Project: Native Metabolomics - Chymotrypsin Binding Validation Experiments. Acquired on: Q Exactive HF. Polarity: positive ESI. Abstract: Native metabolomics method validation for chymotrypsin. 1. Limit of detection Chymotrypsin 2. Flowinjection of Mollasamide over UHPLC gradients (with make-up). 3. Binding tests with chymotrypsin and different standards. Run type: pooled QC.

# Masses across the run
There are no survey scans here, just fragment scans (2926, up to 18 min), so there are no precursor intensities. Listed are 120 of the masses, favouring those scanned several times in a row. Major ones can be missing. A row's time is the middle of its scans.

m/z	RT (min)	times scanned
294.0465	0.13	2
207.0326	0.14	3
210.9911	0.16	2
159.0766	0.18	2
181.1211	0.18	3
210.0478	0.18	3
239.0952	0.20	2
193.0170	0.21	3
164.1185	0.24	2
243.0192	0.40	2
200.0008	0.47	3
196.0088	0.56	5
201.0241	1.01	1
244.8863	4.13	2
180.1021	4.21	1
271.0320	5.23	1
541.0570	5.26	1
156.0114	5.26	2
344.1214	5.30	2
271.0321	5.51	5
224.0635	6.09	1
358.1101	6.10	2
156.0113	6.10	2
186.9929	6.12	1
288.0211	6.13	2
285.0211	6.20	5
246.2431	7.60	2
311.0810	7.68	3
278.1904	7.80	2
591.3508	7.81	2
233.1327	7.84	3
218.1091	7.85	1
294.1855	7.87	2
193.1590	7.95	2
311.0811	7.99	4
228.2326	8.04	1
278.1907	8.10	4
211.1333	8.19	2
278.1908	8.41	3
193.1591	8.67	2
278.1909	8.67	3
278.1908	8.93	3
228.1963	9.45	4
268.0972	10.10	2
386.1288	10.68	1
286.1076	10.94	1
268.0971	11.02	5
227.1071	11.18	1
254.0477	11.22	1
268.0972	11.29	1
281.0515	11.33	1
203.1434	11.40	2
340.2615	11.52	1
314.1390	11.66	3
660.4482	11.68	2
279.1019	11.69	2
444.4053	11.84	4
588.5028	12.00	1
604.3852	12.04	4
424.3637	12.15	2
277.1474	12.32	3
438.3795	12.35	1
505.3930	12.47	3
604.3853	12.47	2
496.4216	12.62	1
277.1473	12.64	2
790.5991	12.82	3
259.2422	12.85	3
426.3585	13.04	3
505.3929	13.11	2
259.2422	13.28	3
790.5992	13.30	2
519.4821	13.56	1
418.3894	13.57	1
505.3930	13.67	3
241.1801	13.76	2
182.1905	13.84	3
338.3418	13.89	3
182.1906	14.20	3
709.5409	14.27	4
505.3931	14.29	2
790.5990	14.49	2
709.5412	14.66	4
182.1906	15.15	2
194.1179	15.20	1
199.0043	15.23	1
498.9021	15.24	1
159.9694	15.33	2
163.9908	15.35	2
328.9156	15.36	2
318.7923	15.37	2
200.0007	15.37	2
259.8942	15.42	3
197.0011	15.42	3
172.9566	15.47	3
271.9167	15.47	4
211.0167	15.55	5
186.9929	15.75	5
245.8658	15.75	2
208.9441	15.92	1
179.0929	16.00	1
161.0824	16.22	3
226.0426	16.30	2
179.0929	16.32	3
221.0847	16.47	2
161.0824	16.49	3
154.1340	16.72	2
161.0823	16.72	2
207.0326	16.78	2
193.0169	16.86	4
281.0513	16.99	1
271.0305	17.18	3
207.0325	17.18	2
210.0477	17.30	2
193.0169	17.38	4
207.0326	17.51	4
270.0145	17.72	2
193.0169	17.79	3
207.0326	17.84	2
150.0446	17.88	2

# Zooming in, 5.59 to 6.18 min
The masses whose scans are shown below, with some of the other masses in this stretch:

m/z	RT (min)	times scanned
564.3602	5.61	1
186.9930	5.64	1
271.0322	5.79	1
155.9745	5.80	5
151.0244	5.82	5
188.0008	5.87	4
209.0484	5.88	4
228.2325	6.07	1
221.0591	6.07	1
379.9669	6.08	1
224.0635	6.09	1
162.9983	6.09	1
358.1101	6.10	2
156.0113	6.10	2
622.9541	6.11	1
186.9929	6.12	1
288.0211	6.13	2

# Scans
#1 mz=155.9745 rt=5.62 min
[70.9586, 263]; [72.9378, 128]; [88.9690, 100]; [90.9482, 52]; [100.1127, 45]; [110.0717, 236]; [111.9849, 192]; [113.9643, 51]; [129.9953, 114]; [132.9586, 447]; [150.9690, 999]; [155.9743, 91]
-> Reads as inorganic or metal-containing ion. Confidence 0.80.

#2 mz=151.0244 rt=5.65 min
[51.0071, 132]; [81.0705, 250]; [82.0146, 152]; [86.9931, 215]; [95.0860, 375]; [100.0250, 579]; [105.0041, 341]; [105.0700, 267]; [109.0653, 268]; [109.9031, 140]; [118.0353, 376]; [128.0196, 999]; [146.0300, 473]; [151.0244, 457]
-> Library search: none. Formula: undetermined.

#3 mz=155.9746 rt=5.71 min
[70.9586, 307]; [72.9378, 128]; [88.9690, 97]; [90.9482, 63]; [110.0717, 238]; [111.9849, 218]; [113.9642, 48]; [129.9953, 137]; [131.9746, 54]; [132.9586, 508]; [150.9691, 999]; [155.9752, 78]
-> Reads as inorganic or metal-containing ion. Confidence 0.80.

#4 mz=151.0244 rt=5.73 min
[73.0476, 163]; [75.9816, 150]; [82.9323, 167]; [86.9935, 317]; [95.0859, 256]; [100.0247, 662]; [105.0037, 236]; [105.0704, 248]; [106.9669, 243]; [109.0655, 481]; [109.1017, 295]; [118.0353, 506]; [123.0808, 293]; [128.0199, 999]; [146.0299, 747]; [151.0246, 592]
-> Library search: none. Formula: undetermined.

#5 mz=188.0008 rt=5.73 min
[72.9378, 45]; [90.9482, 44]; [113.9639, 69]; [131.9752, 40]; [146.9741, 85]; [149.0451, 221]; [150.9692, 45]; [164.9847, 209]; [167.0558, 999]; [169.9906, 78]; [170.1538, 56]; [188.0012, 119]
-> Reads as siloxane background ion. Confidence 0.95.

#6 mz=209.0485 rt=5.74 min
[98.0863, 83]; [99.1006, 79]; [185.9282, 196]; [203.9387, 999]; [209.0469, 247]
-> Reads as inorganic or metal-containing ion. This scan alone may not settle the call. Confidence 0.78.

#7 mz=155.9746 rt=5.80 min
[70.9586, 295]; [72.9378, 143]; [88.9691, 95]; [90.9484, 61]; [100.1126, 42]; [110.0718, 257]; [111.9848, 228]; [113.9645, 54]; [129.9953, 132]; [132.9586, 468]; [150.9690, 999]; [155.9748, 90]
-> Reads as inorganic or metal-containing ion. Confidence 0.80.

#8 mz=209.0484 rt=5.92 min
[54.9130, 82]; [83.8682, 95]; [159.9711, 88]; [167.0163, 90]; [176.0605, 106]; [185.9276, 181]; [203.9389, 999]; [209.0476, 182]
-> Reads as inorganic or metal-containing ion. This scan alone may not settle the call. Confidence 0.78.

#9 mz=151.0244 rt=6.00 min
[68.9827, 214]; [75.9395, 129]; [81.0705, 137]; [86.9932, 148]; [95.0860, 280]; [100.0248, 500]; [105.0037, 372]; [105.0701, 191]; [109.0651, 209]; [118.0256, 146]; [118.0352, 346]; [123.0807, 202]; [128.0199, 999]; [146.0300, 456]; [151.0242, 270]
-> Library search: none. Formula: undetermined.

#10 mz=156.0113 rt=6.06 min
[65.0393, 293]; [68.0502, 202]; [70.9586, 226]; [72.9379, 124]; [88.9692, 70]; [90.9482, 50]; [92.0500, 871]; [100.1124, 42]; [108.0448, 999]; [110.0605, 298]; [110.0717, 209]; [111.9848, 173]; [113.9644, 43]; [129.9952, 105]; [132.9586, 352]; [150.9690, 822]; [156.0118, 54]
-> Sulfanilic acid, Nc1ccc(S(=O)(=O)O)cc1; C6H7NO3S, [M+H-H2O]+. No standard was run. Confidence 1.00. Likely class: Benzene and substituted derivatives.
Ranked candidates for C6H7NO3S [M+H-H2O]+: 1.00 Sulfanilic acid, Nc1ccc(S(=O)(=O)O)cc1 | 0.00 other
Assigned peaks: 156.0118 C6H6NO2S+ (precursor) | 113.9644 C3NO2S+ | 111.9848 C4H2NOS+ | 108.0448 C6H6NO+ | 92.0500 C6H6N+ from *c1ccc(N)cc1 | 88.9692 C2HO2S+ | 68.0502 C4H6N+ | 65.0393 C5H5+

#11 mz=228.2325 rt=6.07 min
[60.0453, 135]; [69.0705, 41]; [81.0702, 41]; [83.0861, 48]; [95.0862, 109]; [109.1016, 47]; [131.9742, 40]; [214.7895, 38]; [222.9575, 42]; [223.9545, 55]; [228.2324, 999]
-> The ion is C14H30NO+. Confidence 0.98.
Ranked candidates for C14H29NO [M+H]+: 0.14 1-aminotetradecan-2-one, CCCCCCCCCCCCC(=O)CN | 0.86 other
Assigned peaks: 228.2324 C14H30NO+ (precursor) | 109.1016 C8H13+ | 95.0862 C7H11+ | 83.0861 C6H11+ | 81.0702 C6H9+ | 69.0705 C5H9+ | 60.0453 C2H6NO+

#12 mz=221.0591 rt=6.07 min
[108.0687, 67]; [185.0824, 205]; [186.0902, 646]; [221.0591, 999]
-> Likely formula C10H9ClN4 ([M+H]+, ion C10H10ClN4+). Confidence 0.98.
Ranked candidates for C10H9ClN4 [M+H]+: 0.29 4-N-(6-chloropyridazin-3-yl)benzene-1,4-diamine, Nc1ccc(Nc2ccc(Cl)nn2)cc1 | 0.04 4-N-(5-chloropyrimidin-2-yl)benzene-1,4-diamine, Nc1ccc(Nc2ncc(Cl)cn2)cc1 | 0.03 Nc1ccc(Nc2nccc(Cl)n2)cc1 (in silico) | 0.64 other
Assigned peaks: 221.0591 C10H10ClN4+ (precursor) | 186.0902 C10H10N4+• | 185.0824 C10H9N4+ | 108.0687 C6H8N2+•

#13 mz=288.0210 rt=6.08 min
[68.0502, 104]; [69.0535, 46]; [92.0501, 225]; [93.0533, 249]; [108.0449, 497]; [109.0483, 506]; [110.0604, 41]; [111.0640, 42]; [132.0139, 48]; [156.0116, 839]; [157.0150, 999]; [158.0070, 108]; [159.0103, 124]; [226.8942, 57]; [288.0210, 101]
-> The ion is C10H11ClN3O3S+. Confidence 0.94.
Assigned peaks: 288.0210 C10H11ClN3O3S+ (precursor) | 159.0103 C4H5N3O2S+• | 156.0116 C6H6NO2S+ | 110.0604 C6H8NO+ | 108.0449 C6H6NO+ | 92.0501 C6H6N+ | 68.0502 C4H6N+

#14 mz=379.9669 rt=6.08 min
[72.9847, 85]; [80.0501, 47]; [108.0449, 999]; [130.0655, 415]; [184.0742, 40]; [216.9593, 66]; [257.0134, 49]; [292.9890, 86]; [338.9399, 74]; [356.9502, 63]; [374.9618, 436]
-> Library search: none. Formula: undetermined. Fragments with one fitting formula: 130.0655 C9H8N+, 108.0449 C6H6NO+. Commonly read as 130.0655 (indole methylene), though other structures fit.

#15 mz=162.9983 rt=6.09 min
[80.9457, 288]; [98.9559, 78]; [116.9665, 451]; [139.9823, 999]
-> Reads as inorganic or metal-containing ion. Confidence 0.80.

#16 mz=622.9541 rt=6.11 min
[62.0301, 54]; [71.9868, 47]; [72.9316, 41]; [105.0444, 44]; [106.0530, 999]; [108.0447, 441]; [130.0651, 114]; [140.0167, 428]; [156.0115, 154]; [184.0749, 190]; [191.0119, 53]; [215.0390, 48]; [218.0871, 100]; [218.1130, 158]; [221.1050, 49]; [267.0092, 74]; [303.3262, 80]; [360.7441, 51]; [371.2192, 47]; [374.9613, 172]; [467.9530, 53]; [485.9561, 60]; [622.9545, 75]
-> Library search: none. Formula: undetermined. Fragments with one fitting formula: 130.0651 C9H8N+, 108.0447 C6H6NO+.

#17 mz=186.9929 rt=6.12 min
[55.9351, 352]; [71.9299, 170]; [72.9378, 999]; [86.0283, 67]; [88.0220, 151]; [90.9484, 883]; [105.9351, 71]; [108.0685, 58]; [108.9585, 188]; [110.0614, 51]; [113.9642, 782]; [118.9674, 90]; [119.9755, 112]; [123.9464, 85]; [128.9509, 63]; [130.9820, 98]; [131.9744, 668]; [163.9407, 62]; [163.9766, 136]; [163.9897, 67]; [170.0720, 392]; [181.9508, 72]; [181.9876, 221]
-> Reads as inorganic or metal-containing ion. Confidence 0.80.

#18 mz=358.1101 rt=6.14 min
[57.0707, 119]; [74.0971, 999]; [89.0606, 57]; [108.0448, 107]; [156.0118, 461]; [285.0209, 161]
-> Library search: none. Formula: undetermined. Fragments with one fitting formula: 108.0448 C6H6NO+, 89.0606 C4H9O2+, 74.0971 C4H12N+, 57.0707 C4H9+.

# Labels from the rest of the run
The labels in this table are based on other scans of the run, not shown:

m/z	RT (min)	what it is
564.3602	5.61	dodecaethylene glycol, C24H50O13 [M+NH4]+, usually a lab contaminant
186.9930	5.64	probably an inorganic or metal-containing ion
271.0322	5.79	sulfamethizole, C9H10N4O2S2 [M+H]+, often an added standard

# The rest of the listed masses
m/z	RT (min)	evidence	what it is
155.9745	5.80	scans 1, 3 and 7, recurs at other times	probably an inorganic or metal-containing ion (perhaps background, or a peak's tail)
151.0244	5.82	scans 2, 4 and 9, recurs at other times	no label (perhaps background, or a peak's tail)
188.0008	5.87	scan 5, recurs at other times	probably a siloxane background ion (perhaps background, or a peak's tail)
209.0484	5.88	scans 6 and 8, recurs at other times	probably an inorganic or metal-containing ion (perhaps background, or a peak's tail)
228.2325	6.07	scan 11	C14H30NO+
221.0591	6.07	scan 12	probably C10H9ClN4 [M+H]+
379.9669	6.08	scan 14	no label
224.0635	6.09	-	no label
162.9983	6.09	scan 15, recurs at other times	probably an inorganic or metal-containing ion (perhaps background, or a peak's tail)
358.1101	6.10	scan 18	no label
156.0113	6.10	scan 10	Sulfanilic acid, C6H7NO3S [M+H-H2O]+, usually a lab contaminant
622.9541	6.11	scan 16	no label
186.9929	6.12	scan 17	probably an inorganic or metal-containing ion
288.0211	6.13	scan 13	C10H11ClN3O3S+